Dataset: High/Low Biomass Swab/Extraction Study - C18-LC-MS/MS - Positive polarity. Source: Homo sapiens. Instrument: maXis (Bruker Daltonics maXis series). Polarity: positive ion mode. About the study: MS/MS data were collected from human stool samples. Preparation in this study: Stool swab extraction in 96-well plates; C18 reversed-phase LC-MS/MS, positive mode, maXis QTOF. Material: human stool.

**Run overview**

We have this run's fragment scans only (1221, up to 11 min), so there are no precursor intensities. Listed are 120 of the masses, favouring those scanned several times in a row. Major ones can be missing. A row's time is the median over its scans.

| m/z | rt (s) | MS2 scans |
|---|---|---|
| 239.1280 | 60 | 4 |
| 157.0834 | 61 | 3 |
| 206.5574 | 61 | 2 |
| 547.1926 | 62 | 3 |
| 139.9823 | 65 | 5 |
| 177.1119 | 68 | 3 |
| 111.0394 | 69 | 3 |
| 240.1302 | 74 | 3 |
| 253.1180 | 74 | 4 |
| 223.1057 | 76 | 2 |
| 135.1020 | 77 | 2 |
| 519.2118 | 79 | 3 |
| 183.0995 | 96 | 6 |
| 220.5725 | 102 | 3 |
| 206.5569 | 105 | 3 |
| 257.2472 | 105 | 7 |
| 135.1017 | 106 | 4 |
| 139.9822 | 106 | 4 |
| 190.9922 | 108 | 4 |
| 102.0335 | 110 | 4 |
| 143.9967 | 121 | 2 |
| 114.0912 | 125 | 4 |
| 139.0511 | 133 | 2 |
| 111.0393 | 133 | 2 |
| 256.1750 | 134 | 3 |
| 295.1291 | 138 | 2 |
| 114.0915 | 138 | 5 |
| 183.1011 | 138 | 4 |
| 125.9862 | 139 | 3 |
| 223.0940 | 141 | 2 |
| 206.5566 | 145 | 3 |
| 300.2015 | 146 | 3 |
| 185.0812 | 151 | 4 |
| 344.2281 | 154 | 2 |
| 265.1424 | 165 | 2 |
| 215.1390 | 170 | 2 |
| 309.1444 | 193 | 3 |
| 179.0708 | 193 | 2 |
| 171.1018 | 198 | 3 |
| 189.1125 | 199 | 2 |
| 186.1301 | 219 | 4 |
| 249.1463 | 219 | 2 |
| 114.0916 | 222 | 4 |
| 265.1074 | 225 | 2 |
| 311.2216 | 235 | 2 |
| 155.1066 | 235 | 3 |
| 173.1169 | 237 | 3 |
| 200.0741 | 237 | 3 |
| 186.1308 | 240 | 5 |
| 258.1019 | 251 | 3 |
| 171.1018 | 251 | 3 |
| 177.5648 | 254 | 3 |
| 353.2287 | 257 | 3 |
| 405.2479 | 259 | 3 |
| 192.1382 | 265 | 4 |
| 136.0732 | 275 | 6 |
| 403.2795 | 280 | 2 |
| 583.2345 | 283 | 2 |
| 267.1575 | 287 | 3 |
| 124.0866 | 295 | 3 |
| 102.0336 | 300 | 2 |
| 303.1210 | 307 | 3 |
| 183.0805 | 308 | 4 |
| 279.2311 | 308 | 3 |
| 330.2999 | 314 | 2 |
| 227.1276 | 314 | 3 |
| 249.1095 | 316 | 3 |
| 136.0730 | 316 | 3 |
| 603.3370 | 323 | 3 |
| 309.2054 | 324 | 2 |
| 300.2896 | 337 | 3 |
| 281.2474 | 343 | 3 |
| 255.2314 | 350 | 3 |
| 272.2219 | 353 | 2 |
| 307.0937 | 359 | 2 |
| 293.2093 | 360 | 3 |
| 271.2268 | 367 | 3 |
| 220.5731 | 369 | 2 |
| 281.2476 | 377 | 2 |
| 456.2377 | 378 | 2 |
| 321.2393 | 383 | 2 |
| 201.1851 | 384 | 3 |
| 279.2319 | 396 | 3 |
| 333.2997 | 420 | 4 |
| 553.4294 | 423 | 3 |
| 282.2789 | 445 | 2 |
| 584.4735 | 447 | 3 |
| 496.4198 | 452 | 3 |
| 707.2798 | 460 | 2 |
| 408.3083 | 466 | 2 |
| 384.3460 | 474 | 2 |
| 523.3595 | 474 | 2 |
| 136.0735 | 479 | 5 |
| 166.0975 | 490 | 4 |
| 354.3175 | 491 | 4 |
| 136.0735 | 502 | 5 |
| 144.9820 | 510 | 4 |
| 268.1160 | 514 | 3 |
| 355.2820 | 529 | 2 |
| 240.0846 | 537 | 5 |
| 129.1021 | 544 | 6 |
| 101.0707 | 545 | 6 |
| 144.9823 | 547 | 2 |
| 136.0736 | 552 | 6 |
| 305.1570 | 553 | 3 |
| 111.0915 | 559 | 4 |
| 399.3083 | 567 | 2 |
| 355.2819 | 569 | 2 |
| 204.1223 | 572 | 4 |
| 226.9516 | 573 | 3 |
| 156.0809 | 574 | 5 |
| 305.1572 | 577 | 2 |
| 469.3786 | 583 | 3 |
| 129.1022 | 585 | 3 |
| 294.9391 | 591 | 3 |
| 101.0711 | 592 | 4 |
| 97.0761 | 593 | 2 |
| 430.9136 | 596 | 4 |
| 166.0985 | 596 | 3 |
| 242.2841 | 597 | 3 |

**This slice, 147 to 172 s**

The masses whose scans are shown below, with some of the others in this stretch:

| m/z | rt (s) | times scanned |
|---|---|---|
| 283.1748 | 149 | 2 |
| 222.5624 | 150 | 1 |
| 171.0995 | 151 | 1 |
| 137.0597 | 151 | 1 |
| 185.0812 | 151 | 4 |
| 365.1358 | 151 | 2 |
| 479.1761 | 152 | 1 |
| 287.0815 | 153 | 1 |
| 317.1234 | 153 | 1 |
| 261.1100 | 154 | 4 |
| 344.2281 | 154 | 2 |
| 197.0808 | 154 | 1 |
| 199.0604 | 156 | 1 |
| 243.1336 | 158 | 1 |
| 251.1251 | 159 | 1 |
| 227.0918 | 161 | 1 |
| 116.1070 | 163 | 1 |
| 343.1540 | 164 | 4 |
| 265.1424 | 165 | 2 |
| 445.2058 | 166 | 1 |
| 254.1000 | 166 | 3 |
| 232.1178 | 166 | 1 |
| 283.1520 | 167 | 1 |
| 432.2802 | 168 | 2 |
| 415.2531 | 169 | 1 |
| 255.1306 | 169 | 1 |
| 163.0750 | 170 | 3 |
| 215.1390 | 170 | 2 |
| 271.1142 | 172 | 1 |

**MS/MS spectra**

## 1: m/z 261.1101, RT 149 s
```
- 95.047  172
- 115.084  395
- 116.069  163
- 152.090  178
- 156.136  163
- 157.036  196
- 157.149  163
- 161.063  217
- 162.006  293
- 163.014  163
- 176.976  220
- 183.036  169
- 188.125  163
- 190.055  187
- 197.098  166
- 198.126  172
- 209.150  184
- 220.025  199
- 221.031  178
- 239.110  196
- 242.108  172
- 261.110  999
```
Tentative composition C13H18NaO4+. This ion alone may not settle the call. Much of the strong signal is not assigned to this ion.

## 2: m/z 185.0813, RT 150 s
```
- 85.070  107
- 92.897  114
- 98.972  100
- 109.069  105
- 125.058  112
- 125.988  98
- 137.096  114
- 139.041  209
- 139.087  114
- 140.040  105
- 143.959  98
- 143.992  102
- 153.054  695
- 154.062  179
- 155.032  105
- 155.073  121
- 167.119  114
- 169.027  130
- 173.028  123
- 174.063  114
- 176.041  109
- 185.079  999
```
Tentative composition C9H13O4+. May be an in-source fragment.

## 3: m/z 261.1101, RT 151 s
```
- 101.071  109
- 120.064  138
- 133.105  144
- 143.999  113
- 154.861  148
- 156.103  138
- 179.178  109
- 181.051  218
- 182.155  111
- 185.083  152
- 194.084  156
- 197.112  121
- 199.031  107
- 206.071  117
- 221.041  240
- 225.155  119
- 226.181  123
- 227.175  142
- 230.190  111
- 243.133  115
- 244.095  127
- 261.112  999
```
Tentative composition C13H18NaO4+. This ion alone may not settle the call. Much of the strong signal is not assigned to this ion.

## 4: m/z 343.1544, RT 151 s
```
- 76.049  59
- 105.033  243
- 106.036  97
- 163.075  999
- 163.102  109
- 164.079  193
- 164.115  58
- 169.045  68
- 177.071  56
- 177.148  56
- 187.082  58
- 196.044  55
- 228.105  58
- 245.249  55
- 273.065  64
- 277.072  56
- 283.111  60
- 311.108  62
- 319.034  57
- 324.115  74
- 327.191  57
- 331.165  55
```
Likely Di(propylene glycol) dibenzoate, CC(COCC(C)OC(=O)c1ccccc1)OC(=O)c1ccccc1 or a close isomer (C20H22O5, [M+H]+). Confidence 0.74.
Peak formulas, by exact mass: 105.033: C7H5O+; 163.075: C10H11O2+ loss of C10H12O3; 177.071: C14H9+ loss of C6H14O5
Structure candidates for C20H22O5 [M+H]+, most likely first: Di(propylene glycol) dibenzoate, CC(COCC(C)OC(=O)c1ccccc1)OC(=O)c1ccccc1 (47%); 2-(2-benzoyloxypropoxy)propyl benzoate, CC(COC(=O)c1ccccc1)OCC(C)OC(=O)c1ccccc1 (6%); 3-(3-benzoyloxypropoxy)propyl benzoate, O=C(OCCCOCCCOC(=O)c1ccccc1)c1ccccc1 (5%); none of these (42%)

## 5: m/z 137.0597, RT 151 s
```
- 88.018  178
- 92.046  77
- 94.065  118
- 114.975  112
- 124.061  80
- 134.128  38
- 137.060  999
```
Tentative composition C8H9O2+. A better scan would help confirm this.

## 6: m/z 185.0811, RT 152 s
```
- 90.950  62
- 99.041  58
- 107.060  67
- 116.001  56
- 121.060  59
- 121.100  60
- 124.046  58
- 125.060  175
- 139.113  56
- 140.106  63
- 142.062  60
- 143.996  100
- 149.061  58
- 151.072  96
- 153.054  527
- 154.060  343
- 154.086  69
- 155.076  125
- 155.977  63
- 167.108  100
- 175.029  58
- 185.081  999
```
Composition C9H13O4+; not identified further. May be an in-source fragment.

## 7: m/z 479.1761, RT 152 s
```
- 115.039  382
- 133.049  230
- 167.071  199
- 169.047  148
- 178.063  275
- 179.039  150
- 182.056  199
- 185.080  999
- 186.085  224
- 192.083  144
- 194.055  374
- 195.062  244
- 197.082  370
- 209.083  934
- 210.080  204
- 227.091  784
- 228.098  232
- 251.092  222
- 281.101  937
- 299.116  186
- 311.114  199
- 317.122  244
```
Likely Kelampayoside A, COc1cc(OC2OC(COC3OCC(O)(CO)C3O)C(O)C(O)C2O)cc(OC)c1OC or a close isomer (C20H30O13, [M+H]+). Confidence 0.86.
Peak formulas, by exact mass: 115.039: C5H7O3+; 133.049: C5H9O4+; 167.071: C9H11O3+; 185.080: C9H13O4+; 197.082: C10H13O4+; 227.091: C11H15O5+; 251.092: C13H15O5+; 281.101: C14H17O6+ loss of C6H14O7; 299.116: C14H19O7+ loss of C6H12O6; 311.114: C15H19O7+ loss of C5H12O6; 317.122: C14H21O8+ loss of C6H10O5
Structure candidates for C20H30O13 [M+H]+, most likely first: Kelampayoside A, COc1cc(OC2OC(COC3OCC(O)(CO)C3O)C(O)C(O)C2O)cc(OC)c1OC (23%); COc1cc(OC2OC(COC3OCC(O)C(O)C3O)C(O)C(O)C2O)cc(OC)c1OC (3%); none of these (74%)

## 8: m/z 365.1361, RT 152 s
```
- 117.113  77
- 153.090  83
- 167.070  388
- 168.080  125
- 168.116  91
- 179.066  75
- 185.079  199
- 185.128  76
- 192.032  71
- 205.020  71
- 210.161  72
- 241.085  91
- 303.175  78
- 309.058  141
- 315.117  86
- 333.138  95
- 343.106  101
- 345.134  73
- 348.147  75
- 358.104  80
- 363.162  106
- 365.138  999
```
Tentative composition C20H22NaO5+. This ion alone may not settle the call.

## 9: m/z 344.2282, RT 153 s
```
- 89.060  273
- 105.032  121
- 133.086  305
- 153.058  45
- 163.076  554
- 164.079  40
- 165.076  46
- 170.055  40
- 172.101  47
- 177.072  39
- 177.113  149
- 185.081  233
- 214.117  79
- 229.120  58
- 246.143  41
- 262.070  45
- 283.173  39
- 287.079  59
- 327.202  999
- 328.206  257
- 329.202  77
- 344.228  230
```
Likely heptaethylene glycol, OCCOCCOCCOCCOCCOCCOCCO (C14H30O8, [M+NH4]+). Confidence 0.89. Class: Organooxygen compounds.
Peak formulas, by exact mass: 89.060: C4H9O2+ (*CCOCCO); 105.032: C7H5O+; 133.086: C6H13O3+ (*CCOCCOCCO); 163.076: C10H11O2+; 165.076: C6H13O5+; 177.113: C8H17O4+ (*CCOCCOCCOCCO); 185.081: C9H13O4+; 327.202: C14H31O8+ loss of NH3; 344.228: C14H34NO8+ (precursor)
Structure candidates for C14H30O8 [M+NH4]+, most likely first: heptaethylene glycol, OCCOCCOCCOCCOCCOCCOCCO (89%); none of these (11%)

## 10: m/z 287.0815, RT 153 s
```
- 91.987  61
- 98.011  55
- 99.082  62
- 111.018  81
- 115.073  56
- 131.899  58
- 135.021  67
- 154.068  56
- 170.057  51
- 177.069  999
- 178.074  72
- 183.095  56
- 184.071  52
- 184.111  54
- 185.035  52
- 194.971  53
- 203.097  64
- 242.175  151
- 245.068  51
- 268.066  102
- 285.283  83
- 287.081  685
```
Tentatively CCC1(COP(C)(=O)OC)COP(C)(=O)OC1 (C9H20O6P2, [M+H]+). Confidence 0.58.
Peak formulas, by exact mass: 135.021: C4H8O3P+ loss of C5H13O3P; 177.069: C7H14O3P+ loss of C2H7O3P; 185.035: C8H10O3P+; 203.097: C6H21O3P2+ loss of C3O3; 245.068: C7H19O5P2+ loss of C2H2O; 287.081: C9H21O6P2+ (precursor)
Structure candidates for C9H20O6P2 [M+H]+, most likely first: CCC1(COP(C)(=O)OC)COP(C)(=O)OC1 (58%); none of these (42%)

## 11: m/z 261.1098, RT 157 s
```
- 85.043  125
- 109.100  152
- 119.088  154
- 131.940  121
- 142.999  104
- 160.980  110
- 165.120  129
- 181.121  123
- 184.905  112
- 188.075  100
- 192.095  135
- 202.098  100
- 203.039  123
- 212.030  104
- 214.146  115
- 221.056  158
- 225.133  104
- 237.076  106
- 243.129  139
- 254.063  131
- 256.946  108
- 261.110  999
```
Tentative composition C13H18NaO4+. This ion alone may not settle the call. Much of the strong signal is not assigned to this ion.

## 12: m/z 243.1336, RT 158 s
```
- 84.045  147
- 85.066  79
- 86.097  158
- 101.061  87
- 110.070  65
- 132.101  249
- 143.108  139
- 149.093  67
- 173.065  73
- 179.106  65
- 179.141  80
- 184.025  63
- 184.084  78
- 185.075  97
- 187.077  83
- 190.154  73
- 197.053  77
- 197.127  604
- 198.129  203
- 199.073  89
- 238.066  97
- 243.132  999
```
Tentative composition C11H19N2O4+. Confidence 0.57.
Peak formulas, by exact mass: 84.045: C4H6NO+ loss of C7H13NO3; 86.097: C5H12N+ loss of C6H7NO4; 101.061: C5H9O2+ loss of C6H10N2O2; 132.101: C6H14NO2+ loss of C5H5NO2; 143.108: C8H15O2+ loss of C3H4N2O2; 149.093: C5H13N2O3+ loss of C6H6O; 197.127: C10H17N2O2+ loss of CH2O2; 199.073: C8H11N2O4+ loss of C3H8; 243.132: C11H19N2O4+ (precursor)
Structure candidates for C11H18N2O4 [M+H]+, most likely first: Pyroglutamylleucine, CC(C)CC(NC(=O)C1CCC(=O)N1)C(=O)O (38%); none of these (62%)

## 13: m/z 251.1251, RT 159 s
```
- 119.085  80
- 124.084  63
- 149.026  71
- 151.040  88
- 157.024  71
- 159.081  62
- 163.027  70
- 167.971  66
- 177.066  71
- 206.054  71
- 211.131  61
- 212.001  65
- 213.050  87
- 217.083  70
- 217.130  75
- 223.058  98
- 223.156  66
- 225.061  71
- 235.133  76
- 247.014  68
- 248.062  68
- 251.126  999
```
Tentative composition C12H20NaO4+. This ion alone may not settle the call.

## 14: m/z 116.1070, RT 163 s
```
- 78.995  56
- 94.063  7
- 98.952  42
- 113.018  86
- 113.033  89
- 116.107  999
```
Tentative composition C6H14NO+.

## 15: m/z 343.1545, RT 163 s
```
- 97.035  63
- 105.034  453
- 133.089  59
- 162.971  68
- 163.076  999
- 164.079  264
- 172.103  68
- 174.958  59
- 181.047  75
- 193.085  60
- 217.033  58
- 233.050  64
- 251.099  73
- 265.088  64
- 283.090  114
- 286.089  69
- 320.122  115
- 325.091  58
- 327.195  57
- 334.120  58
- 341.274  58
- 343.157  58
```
Likely Di(propylene glycol) dibenzoate, CC(COCC(C)OC(=O)c1ccccc1)OC(=O)c1ccccc1 or a close isomer (C20H22O5, [M+H]+). Confidence 0.74. Class: Benzene and substituted derivatives.
Peak formulas, by exact mass: 105.034: C7H5O+; 163.076: C10H11O2+ loss of C10H12O3; 193.085: C11H13O3+ loss of C9H10O2; 265.088: C17H13O3+; 343.157: C20H23O5+ (precursor)
Structure candidates for C20H22O5 [M+H]+, most likely first: Di(propylene glycol) dibenzoate, CC(COCC(C)OC(=O)c1ccccc1)OC(=O)c1ccccc1 (43%); 2-(2-benzoyloxypropoxy)propyl benzoate, CC(COC(=O)c1ccccc1)OCC(C)OC(=O)c1ccccc1 (15%); 3-(3-benzoyloxypropoxy)propyl benzoate, O=C(OCCCOCCCOC(=O)c1ccccc1)c1ccccc1 (8%); none of these (34%)

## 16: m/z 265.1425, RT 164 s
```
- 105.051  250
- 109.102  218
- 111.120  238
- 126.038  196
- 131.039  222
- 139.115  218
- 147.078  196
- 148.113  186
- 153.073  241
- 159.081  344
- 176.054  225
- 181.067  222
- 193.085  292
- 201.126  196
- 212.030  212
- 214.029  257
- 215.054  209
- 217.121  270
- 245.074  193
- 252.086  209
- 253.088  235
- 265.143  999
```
Tentative composition C15H21O4+. A better scan would help confirm this. Much of the strong signal is not assigned to this ion.

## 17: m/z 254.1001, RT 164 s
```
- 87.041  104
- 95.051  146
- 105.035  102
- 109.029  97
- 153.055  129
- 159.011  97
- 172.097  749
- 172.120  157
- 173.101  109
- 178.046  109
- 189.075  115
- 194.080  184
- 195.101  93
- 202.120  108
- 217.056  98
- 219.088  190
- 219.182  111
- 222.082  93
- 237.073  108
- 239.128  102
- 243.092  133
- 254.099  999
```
Tentative composition C10H17NNaO5+. This ion alone may not settle the call.

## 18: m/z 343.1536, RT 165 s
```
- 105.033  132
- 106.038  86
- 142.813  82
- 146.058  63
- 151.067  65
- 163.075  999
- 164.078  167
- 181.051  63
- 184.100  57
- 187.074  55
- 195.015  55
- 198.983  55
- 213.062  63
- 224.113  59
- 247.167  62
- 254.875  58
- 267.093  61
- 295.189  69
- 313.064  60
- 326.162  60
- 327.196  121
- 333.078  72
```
Likely Di(propylene glycol) dibenzoate, CC(COCC(C)OC(=O)c1ccccc1)OC(=O)c1ccccc1 or a close isomer (C20H22O5, [M+H]+). Confidence 0.74.
Peak formulas, by exact mass: 105.033: C7H5O+; 163.075: C10H11O2+ loss of C10H12O3; 181.051: C9H9O4+ loss of C11H14O; 187.074: C12H11O2+ loss of C8H12O3
Structure candidates for C20H22O5 [M+H]+, most likely first: Di(propylene glycol) dibenzoate, CC(COCC(C)OC(=O)c1ccccc1)OC(=O)c1ccccc1 (43%); none of these (57%)

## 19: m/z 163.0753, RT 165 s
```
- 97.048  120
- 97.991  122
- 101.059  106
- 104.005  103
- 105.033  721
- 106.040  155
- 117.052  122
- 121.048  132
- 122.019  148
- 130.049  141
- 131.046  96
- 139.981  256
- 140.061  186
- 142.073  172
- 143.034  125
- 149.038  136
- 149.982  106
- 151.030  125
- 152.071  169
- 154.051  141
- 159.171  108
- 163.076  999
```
Tentative composition C10H11O2+. May be an in-source fragment. Much of the strong signal is not assigned to this ion.

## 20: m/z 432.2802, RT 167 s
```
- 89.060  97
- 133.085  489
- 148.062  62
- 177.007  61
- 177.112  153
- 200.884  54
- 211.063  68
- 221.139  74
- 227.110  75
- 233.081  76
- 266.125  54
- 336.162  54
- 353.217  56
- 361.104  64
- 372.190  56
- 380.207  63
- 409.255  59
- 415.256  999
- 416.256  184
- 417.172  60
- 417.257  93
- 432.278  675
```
Tentative composition C18H42NO10+. This ion alone may not settle the call. Confidence 0.66.
Peak formulas, by exact mass: 89.060: C4H9O2+; 133.085: C6H13O3+; 177.112: C8H17O4+; 221.139: C10H21O5+; 353.217: C16H33O8+; 415.256: C18H39O10+ loss of NH3; 432.278: C18H42NO10+ (precursor)

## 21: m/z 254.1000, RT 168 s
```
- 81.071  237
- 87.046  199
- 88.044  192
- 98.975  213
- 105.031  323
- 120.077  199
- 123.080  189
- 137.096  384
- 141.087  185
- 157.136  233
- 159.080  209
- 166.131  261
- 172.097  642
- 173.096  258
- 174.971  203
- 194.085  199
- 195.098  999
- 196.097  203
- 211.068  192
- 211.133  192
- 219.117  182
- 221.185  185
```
Tentative composition C10H17NNaO5+. A better scan would help confirm this.

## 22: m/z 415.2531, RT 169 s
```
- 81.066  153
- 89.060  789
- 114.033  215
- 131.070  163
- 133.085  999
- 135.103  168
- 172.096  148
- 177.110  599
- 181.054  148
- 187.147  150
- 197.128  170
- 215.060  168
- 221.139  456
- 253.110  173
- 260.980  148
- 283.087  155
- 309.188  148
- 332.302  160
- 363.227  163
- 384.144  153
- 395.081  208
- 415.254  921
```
Likely Nonaethylene glycol, OCCOCCOCCOCCOCCOCCOCCOCCOCCO (C18H38O10, [M+H]+). Much of the strong signal is not assigned to this ion.

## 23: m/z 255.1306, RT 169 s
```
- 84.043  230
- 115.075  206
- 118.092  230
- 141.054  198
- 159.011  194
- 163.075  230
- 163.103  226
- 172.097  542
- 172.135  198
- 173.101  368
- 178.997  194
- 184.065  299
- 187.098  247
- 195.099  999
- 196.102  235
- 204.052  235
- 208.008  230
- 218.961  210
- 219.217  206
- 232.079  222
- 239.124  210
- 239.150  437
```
Formula: undetermined. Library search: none.

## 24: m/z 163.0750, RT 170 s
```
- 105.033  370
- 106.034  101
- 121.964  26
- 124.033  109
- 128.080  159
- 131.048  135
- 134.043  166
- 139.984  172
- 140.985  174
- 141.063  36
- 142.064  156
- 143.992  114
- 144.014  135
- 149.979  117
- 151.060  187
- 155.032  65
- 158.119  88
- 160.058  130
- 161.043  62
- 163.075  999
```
Tentative composition C10H11O2+. A better scan would help confirm this.

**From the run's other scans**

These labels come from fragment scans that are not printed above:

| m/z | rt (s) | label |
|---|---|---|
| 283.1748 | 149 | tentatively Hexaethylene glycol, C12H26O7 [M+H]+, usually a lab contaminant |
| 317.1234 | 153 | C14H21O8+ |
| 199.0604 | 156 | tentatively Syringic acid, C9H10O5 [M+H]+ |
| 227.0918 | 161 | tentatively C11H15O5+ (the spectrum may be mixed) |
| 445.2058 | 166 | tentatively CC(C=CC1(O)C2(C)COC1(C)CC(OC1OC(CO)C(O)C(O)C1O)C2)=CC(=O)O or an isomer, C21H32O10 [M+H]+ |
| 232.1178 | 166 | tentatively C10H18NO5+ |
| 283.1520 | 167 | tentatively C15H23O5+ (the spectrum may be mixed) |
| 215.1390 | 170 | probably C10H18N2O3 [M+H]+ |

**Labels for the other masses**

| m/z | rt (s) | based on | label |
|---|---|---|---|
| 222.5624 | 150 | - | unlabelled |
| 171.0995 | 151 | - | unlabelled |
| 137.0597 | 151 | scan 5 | tentatively C8H9O2+ |
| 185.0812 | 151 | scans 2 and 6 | tentatively C9H13O4+ |
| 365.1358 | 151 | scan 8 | tentatively C20H22NaO5+ |
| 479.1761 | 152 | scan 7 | likely Kelampayoside A or an isomer, C20H30O13 [M+H]+ |
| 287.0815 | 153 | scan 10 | tentatively CCC1(COP(C)(=O)OC)COP(C)(=O)OC1, C9H20O6P2 [M+H]+, usually a lab contaminant |
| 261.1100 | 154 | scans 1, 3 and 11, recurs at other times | tentatively C13H18NaO4+ (the spectrum may be mixed) (perhaps background, or a peak's tail) |
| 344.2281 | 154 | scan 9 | likely heptaethylene glycol, C14H30O8 [M+NH4]+, usually a lab contaminant |
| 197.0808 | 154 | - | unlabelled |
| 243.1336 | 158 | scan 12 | tentatively C11H19N2O4+ |
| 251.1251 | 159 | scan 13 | tentatively C12H20NaO4+ |
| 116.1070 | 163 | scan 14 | tentatively C6H14NO+ |
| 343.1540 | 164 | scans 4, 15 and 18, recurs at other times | likely Di(propylene glycol) dibenzoate or an isomer, C20H22O5 [M+H]+, usually a lab contaminant (perhaps background, or a peak's tail) |
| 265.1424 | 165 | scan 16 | tentatively C15H21O4+ (the spectrum may be mixed) |
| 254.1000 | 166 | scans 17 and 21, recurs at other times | tentatively C10H17NNaO5+ (perhaps background, or a peak's tail) |
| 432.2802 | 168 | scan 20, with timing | probably [M+NH4]+ of the molecule that gives 415.2531 (likely Nonaethylene glycol), usually a lab contaminant |
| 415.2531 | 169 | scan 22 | likely Nonaethylene glycol, C18H38O10 [M+H]+ (the spectrum may be mixed), usually a lab contaminant |
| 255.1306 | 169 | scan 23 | unlabelled |
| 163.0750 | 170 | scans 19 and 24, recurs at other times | tentatively C10H11O2+ (the spectrum may be mixed) (perhaps background, or a peak's tail) |
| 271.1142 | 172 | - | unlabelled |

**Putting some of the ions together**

- At 169 s, 2 masses probably come from one molecule, likely Nonaethylene glycol (C18H38O10), usually a lab contaminant: 415.2531 [M+H]+ and 432.2802 [M+NH4]+.